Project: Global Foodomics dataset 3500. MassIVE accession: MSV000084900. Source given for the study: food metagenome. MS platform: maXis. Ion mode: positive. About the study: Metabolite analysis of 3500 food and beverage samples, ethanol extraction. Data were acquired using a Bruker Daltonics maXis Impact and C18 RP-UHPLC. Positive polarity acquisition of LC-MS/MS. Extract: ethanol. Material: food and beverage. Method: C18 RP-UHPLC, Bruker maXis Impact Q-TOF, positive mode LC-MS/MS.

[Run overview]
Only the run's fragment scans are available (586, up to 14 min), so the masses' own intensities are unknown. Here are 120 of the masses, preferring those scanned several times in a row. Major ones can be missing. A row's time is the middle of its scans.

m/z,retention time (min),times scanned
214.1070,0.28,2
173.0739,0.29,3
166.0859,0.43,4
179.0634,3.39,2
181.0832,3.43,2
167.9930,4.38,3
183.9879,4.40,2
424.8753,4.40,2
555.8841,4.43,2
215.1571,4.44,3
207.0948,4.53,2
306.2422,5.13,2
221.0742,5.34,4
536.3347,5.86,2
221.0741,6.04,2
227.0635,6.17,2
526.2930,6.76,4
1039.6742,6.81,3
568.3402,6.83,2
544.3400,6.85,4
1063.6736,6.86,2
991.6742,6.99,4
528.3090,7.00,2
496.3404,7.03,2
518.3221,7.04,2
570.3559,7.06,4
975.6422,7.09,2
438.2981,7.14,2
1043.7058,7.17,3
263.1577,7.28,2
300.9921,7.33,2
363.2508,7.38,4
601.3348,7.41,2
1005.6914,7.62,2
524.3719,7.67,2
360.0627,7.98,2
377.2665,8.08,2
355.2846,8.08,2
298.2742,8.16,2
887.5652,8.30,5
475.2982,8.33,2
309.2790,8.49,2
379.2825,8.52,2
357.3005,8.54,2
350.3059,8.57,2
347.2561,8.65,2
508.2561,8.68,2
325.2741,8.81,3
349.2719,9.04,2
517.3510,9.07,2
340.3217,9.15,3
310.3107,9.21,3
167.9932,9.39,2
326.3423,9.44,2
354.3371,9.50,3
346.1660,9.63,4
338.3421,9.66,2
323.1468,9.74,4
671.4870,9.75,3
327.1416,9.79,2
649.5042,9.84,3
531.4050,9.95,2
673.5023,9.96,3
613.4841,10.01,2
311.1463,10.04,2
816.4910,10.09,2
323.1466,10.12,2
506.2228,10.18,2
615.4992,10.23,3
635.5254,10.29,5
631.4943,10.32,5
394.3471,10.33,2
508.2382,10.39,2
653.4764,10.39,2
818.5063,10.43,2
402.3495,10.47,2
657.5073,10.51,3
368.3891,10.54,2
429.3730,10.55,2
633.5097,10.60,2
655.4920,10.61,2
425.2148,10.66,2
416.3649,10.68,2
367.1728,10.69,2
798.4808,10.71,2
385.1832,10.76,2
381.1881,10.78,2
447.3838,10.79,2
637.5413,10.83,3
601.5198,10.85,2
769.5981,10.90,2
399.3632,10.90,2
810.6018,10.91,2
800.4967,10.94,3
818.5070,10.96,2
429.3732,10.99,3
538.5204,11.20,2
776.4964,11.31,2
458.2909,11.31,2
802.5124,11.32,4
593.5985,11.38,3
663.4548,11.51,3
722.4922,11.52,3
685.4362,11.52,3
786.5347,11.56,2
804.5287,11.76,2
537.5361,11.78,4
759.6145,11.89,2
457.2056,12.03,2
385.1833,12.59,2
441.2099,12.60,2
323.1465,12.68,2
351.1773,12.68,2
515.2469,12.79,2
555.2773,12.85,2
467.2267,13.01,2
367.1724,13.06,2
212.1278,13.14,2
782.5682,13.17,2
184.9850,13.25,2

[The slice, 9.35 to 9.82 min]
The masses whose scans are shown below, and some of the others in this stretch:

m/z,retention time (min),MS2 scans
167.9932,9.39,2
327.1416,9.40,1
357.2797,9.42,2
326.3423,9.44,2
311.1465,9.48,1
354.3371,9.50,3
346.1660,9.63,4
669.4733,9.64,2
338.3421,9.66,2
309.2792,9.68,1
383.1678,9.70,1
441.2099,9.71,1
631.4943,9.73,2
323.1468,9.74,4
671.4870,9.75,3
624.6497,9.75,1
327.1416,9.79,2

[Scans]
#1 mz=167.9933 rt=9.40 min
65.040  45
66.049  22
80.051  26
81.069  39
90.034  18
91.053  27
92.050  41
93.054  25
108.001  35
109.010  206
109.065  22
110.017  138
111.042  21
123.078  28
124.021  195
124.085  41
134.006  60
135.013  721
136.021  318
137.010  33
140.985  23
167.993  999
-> 2-Mercaptobenzothiazole, C7H5NS2, [M+H]+, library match (level 2). SMILES S=c1[nH]c2ccccc2s1. (Organoheterocyclic compounds > Benzothiazoles).
Peak formulas, by exact mass:
- 167.993 precursor
- 136.021 C7H6NS+ loss of S
- 135.013 C7H5NS+•
- 134.006 C7H4NS+ loss of H2S
- 124.021 C6H6NS+ loss of CS
- 110.017 C6H6S+•
- 109.010 C6H5S+ loss of CHNS
- 92.050 C6H6N+ loss of CS2
- 90.034 C6H4N+ loss of CH2S2

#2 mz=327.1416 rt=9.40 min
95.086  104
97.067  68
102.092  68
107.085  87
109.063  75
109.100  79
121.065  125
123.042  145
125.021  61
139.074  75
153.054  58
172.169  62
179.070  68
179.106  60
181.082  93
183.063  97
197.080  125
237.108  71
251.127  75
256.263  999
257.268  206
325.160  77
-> Tentative composition C14H24NaO7+. This spectrum alone may not be enough to confirm it.

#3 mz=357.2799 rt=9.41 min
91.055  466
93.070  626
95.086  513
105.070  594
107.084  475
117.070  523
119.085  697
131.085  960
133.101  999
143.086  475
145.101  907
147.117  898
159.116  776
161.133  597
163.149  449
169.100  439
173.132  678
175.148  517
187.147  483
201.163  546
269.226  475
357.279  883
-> Composition C24H37O2+; not identified further. Likely class: Fatty Acyls.
Peak formulas, by exact mass:
- 357.279 precursor
- 269.226 C20H29+ loss of C4H8O2
- 201.163 C15H21+ loss of C9H16O2
- 187.147 C14H19+ loss of C10H18O2
- 175.148 C13H19+ loss of C11H18O2
- 173.132 C13H17+ loss of C11H20O2
- 169.100 C13H13+ loss of C11H24O2
- 161.133 C12H17+ loss of C12H20O2
- 159.116 C12H15+ loss of C12H22O2
- 147.117 C11H15+
- 145.101 C11H13+
- 143.086 C11H11+
- 133.101 C10H13+
- 131.085 C10H11+
- 119.085 C9H11+
- 117.070 C9H9+
- 107.084 C8H11+
- 105.070 C8H9+
- 95.086 C7H11+
- 93.070 C7H9+

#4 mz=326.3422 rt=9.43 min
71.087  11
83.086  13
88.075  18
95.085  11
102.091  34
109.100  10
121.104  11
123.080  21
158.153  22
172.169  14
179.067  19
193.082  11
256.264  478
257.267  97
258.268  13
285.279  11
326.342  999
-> Ion C21H44NO+, likely [M+H]+ of C21H43NO; structure open. Likely class: Fatty Acyls.
Peak formulas, by exact mass:
- 326.342 precursor
- 256.264 C16H34NO+ loss of C5H10
- 158.153 C9H20NO+ loss of C12H24
- 102.091 C5H12NO+
Possible structures for C21H43NO [M+H]+ (probability):
- amylamine-C16:0, CCCCCCCCCCCCCCCC(=O)NCCCCC: 0.16
- N-(3-methylbutyl)hexadecanamide, CCCCCCCCCCCCCCCC(=O)NCCC(C)C: 0.10
- CCCCCCCCCCCCCCCC(=O)NCC(C)CC (in silico): 0.06
- other: 0.68

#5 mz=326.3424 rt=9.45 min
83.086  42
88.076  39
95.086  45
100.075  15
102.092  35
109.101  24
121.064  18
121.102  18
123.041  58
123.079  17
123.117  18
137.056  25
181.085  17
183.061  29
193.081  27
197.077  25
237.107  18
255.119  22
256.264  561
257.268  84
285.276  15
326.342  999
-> Ion C21H44NO+, likely [M+H]+ of C21H43NO; structure open. Likely class: Fatty Acyls.
Peak formulas, by exact mass:
- 326.342 precursor
- 256.264 C16H34NO+ loss of C5H10
- 109.101 C8H13+
- 95.086 C7H11+
- 88.076 C4H10NO+
- 83.086 C6H11+
Possible structures for C21H43NO [M+H]+ (probability):
- amylamine-C16:0, CCCCCCCCCCCCCCCC(=O)NCCCCC: 0.09
- CCCCCCCCCCCCCCCC(=O)NCC(C)CC (in silico): 0.04
- other: 0.87

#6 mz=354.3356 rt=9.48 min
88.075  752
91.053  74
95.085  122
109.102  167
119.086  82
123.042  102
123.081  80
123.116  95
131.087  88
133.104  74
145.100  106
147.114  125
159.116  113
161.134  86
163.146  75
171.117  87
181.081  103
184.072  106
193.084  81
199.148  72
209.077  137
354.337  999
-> Ion C22H44NO2+, likely [M+H]+ of C22H43NO2; structure open. This scan alone may not settle the call.
Peak formulas, by exact mass:
- 354.337 precursor
- 159.116 C12H15+
- 145.100 C11H13+
- 123.116 C9H15+
- 123.081 C8H11O+
- 119.086 C9H11+
- 109.102 C8H13+
- 95.085 C7H11+
- 91.053 C7H7+
- 88.075 C4H10NO+
Possible structures for C22H43NO2 [M+H]+ (probability):
- 1-morpholin-4-yloctadecan-1-one, CCCCCCCCCCCCCCCCCC(=O)N1CCOCC1: 0.24
- other: 0.76

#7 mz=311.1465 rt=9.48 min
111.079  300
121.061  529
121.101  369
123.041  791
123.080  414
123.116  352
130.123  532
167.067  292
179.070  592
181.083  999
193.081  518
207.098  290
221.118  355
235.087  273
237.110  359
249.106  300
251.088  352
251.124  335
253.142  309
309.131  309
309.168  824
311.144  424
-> Tentative composition C14H24NaO6+. This scan alone may not settle the call.

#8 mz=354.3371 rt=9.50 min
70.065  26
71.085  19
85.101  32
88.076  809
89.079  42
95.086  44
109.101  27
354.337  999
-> Ion C22H44NO2+, likely [M+H]+ of C22H43NO2; structure open.
Peak formulas, by exact mass:
- 354.337 precursor
- 95.086 C7H11+
- 88.076 C4H10NO+
Possible structures for C22H43NO2 [M+H]+ (probability):
- 1-morpholin-4-yloctadecan-1-one, CCCCCCCCCCCCCCCCCC(=O)N1CCOCC1: 0.27
- other: 0.73

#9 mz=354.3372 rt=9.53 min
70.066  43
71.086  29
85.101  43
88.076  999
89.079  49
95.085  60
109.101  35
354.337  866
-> Ion C22H44NO2+, likely [M+H]+ of C22H43NO2; structure open.
Peak formulas, by exact mass:
- 354.337 precursor
- 95.085 C7H11+
- 88.076 C4H10NO+
- 85.101 C6H13+
- 70.066 C4H8N+
Possible structures for C22H43NO2 [M+H]+ (probability):
- 1-morpholin-4-yloctadecan-1-one, CCCCCCCCCCCCCCCCCC(=O)N1CCOCC1: 0.27
- other: 0.73

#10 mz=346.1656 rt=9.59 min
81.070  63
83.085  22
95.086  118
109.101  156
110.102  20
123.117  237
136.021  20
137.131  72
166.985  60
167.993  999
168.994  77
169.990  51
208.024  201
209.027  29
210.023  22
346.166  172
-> Tentative composition C19H24NO5+. This spectrum alone may not be enough to confirm it.
Peak formulas, by exact mass:
- 346.166 precursor
- 208.024 C9H6NO5+ loss of C10H18
- 137.131 C10H17+
- 123.117 C9H15+
- 109.101 C8H13+
- 95.086 C7H11+
- 81.070 C6H9+

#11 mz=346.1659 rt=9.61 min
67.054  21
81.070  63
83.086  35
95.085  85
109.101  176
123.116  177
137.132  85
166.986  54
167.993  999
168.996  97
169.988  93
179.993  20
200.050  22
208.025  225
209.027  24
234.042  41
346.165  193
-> Tentative composition C19H24NO5+. This spectrum alone may not be enough to confirm it.
Peak formulas, by exact mass:
- 346.165 precursor
- 137.132 C10H17+
- 123.116 C9H15+
- 109.101 C8H13+
- 95.085 C7H11+
- 81.070 C6H9+

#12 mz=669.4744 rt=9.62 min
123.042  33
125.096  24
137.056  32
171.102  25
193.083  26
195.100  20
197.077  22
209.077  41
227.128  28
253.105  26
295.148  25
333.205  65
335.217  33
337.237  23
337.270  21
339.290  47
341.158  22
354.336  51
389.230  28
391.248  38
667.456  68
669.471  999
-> Small ions: 125.096 C8H13O+.

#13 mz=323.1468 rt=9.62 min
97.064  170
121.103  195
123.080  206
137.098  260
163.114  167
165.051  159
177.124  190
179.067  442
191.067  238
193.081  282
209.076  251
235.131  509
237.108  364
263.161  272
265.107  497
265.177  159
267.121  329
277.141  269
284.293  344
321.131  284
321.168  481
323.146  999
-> Tentative composition C15H24NaO6+.

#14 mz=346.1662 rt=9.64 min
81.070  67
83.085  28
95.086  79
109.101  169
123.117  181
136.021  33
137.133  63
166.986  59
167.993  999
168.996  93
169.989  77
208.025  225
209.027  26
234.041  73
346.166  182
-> Tentative composition C19H24NO5+. This spectrum alone may not be enough to confirm it.
Peak formulas, by exact mass:
- 346.166 precursor
- 137.133 C10H17+
- 123.117 C9H15+
- 109.101 C8H13+
- 95.086 C7H11+
- 81.070 C6H9+

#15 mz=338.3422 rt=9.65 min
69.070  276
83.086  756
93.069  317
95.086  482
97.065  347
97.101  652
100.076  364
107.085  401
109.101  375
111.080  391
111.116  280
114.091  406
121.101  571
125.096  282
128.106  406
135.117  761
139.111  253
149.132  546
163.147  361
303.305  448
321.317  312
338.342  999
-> Ion C22H44NO+, likely [M+H]+ of C22H43NO; structure open. Likely class: Fatty Acyls.
Peak formulas, by exact mass:
- 338.342 precursor
- 303.305 C22H39+ loss of H2O + NH3
- 163.147 C12H19+
- 149.132 C11H17+
- 139.111 C9H15O+ loss of C13H29N
- 135.117 C10H15+
- 128.106 C7H14NO+
- 125.096 C8H13O+
- 121.101 C9H13+
- 114.091 C6H12NO+
- 111.116 C8H15+
- 111.080 C7H11O+
- 109.101 C8H13+
- 107.085 C8H11+
- 100.076 C5H10NO+
- 97.101 C7H13+
- 97.065 C6H9O+
- 95.086 C7H11+
- 93.069 C7H9+
- 83.086 C6H11+
- 69.070 C5H9+

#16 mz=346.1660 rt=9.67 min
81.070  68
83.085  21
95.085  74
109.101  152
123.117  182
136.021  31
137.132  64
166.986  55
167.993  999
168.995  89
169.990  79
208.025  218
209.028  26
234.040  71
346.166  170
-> Tentative composition C19H24NO5+. This spectrum alone may not be enough to confirm it.
Peak formulas, by exact mass:
- 346.166 precursor
- 137.132 C10H17+
- 123.117 C9H15+
- 109.101 C8H13+
- 95.085 C7H11+
- 81.070 C6H9+

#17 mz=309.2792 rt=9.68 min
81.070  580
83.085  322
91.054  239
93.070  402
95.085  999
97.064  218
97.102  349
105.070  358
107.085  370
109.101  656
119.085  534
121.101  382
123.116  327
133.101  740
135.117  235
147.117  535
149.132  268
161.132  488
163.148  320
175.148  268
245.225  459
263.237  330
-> Ion C20H37O2+, likely [M+H]+ of C20H36O2; structure open. Likely class: Fatty Acyls.
Peak formulas, by exact mass:
- 263.237 C18H31O+ loss of C2H6O
- 245.225 C18H29+
- 163.148 C12H19+ loss of C8H18O2
- 161.132 C12H17+
- 149.132 C11H17+ loss of C9H20O2
- 147.117 C11H15+
- 135.117 C10H15+ loss of C10H22O2
- 133.101 C10H13+
- 123.116 C9H15+ loss of C11H22O2
- 121.101 C9H13+ loss of C11H24O2
- 119.085 C9H11+
- 109.101 C8H13+
- 107.085 C8H11+
- 105.070 C8H9+
- 97.102 C7H13+
- 97.064 C6H9O+
- 95.085 C7H11+
- 93.070 C7H9+
- 91.054 C7H7+
- 83.085 C6H11+
- 81.070 C6H9+

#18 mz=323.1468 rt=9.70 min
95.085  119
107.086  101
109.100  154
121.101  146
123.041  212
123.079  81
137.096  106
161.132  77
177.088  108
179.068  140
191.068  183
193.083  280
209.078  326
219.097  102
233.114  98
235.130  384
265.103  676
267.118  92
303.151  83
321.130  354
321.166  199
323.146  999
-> Tentative composition C15H24NaO6+.
Peak formulas, by exact mass:
- 323.146 precursor
- 235.130 C12H20NaO3+ loss of C3H4O3
- 233.114 C12H18NaO3+ loss of C3H6O3
- 209.078 C9H14NaO4+ loss of C6H10O2
- 193.083 C9H14NaO3+ loss of C6H10O3
- 191.068 C9H12NaO3+ loss of C6H12O3
- 179.068 C8H12NaO3+ loss of C7H12O3
- 177.088 C9H14NaO2+ loss of C6H10O4
- 161.132 C12H17+ loss of C3H7NaO6
- 137.096 C9H13O+ loss of C6H11NaO5
- 123.079 C8H11O+
- 121.101 C9H13+
- 109.100 C8H13+
- 107.086 C8H11+
- 95.085 C7H11+

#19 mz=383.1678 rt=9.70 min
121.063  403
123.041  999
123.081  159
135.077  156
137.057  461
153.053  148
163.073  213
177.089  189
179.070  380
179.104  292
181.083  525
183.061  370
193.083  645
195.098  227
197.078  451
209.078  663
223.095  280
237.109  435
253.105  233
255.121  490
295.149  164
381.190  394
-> Ion C17H28NaO8+, likely [M+Na]+ of C17H28O8; structure open.
Peak formulas, by exact mass:
- 255.121 C13H19O5+ loss of C4H9NaO3
- 253.105 C11H18NaO5+ loss of C6H10O3
- 237.109 C11H18NaO4+ loss of C6H10O4
- 223.095 C10H16NaO4+ loss of C7H12O4
- 209.078 C9H14NaO4+ loss of C8H14O4
- 197.078 C8H14NaO4+ loss of C9H14O4
- 195.098 C9H16NaO3+ loss of C8H12O5
- 193.083 C9H14NaO3+ loss of C8H14O5
- 181.083 C8H14NaO3+
- 179.104 C9H16NaO2+
- 179.070 C10H11O3+
- 177.089 C9H14NaO2+
- 163.073 C8H12NaO2+
- 153.053 C8H9O3+
- 137.057 C6H10NaO2+
- 135.077 C7H12NaO+
- 123.081 C8H11O+
- 121.063 C6H10NaO+

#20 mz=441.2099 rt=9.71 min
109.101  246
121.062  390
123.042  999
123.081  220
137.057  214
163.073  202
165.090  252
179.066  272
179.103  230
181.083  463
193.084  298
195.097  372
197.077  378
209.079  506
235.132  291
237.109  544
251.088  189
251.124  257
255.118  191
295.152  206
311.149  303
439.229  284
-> Ion C20H34NaO9+, likely [M+Na]+ of C20H34O9; structure open. This scan alone may not settle the call.
Peak formulas, by exact mass:
- 311.149 C16H23O6+
- 295.152 C16H23O5+
- 251.088 C11H16NaO5+ loss of C9H18O4
- 237.109 C11H18NaO4+
- 235.132 C14H19O3+
- 209.079 C9H14NaO4+
- 193.084 C9H14NaO3+
- 181.083 C8H14NaO3+
- 179.103 C9H16NaO2+
- 165.090 C10H13O2+
- 163.073 C8H12NaO2+
- 137.057 C6H10NaO2+
- 123.081 C8H11O+
- 121.062 C6H10NaO+
- 109.101 C8H13+

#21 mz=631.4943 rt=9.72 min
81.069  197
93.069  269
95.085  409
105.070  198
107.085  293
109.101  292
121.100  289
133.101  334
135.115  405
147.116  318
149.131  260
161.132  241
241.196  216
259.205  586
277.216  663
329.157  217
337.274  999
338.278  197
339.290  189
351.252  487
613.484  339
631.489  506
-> Tentative composition C39H67O6+.
Peak formulas, by exact mass:
- 631.489 precursor
- 613.484 C39H65O5+ loss of H2O
- 351.252 C21H35O4+
- 339.290 C21H39O3+
- 337.274 C21H37O3+
- 277.216 C18H29O2+
- 259.205 C18H27O+
- 161.132 C12H17+
- 147.116 C11H15+
- 133.101 C10H13+
- 121.100 C9H13+
- 109.101 C8H13+
- 107.085 C8H11+
- 105.070 C8H9+
- 95.085 C7H11+
- 93.069 C7H9+
- 81.069 C6H9+

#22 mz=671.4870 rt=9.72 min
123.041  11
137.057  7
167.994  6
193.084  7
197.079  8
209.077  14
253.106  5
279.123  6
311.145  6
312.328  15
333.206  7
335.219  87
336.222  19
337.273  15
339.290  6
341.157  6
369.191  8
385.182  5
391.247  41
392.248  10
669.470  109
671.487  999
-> Tentative composition C39H68NaO7+.
Peak formulas, by exact mass:
- 671.487 precursor
- 391.247 C23H35O5+
- 369.191 C19H29O7+
- 341.157 C15H26NaO7+
- 339.290 C21H39O3+
- 337.273 C21H37O3+
- 335.219 C18H32NaO4+
- 333.206 C20H29O4+
- 311.145 C14H24NaO6+
- 279.123 C15H19O5+
- 253.106 C13H17O5+
- 209.077 C9H14NaO4+
- 197.079 C8H14NaO4+
- 193.084 C9H14NaO3+
- 137.057 C6H10NaO2+

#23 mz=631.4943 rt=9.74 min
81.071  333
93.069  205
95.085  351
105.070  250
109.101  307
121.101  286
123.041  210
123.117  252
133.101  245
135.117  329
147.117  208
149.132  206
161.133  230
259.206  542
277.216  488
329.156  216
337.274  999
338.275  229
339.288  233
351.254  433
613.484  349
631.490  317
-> Tentative composition C39H67O6+.
Peak formulas, by exact mass:
- 631.490 precursor
- 339.288 C21H39O3+
- 337.274 C21H37O3+
- 277.216 C18H29O2+
- 161.133 C12H17+
- 149.132 C11H17+
- 147.117 C11H15+
- 135.117 C10H15+
- 133.101 C10H13+
- 123.117 C9H15+
- 121.101 C9H13+
- 109.101 C8H13+
- 105.070 C8H9+
- 95.085 C7H11+
- 93.069 C7H9+
- 81.071 C6H9+

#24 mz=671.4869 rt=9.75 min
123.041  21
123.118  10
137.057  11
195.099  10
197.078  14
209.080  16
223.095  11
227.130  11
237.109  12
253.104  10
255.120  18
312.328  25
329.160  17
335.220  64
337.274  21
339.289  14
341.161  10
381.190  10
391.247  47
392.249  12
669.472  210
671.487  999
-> Tentative composition C39H68NaO7+. This scan alone may not settle the call.

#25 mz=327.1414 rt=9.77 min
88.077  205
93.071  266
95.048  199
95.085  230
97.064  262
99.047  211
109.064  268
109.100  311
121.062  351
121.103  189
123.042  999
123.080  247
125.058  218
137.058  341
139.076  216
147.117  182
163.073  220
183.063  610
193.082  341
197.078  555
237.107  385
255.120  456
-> Tentative composition C14H24NaO7+. This spectrum alone may not be enough to confirm it.
Peak formulas, by exact mass:
- 255.120 C11H20NaO5+ loss of C3H4O2
- 197.078 C8H14NaO4+ loss of C6H10O3
- 183.063 C7H12NaO4+ loss of C7H12O3
- 163.073 C8H12NaO2+ loss of C6H12O5
- 147.117 C11H15+
- 139.076 C8H11O2+ loss of C6H13NaO5
- 123.080 C8H11O+
- 121.062 C6H10NaO+
- 109.064 C7H9O+
- 97.064 C6H9O+
- 95.085 C7H11+

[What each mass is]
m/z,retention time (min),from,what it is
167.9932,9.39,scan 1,"putatively 2-Mercaptobenzothiazole, C7H5NS2 [M+H]+, usually a lab contaminant"
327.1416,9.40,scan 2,tentatively C14H24NaO7+
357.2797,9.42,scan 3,C24H37O2+
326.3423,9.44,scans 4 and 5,probably C21H43NO [M+H]+
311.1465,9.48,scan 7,tentatively C14H24NaO6+
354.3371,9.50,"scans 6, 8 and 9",probably C22H43NO2 [M+H]+
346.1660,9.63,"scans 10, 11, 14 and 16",tentatively C19H24NO5+
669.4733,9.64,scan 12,unassigned
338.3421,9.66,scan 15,probably C22H43NO [M+H]+
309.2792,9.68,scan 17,probably C20H36O2 [M+H]+
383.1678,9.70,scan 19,probably C17H28O8 [M+Na]+
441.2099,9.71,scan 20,probably C20H34O9 [M+Na]+
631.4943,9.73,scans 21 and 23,tentatively C39H67O6+
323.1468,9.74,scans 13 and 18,tentatively C15H24NaO6+
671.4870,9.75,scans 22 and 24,tentatively C39H68NaO7+
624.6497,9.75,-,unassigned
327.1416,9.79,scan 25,tentatively C14H24NaO7+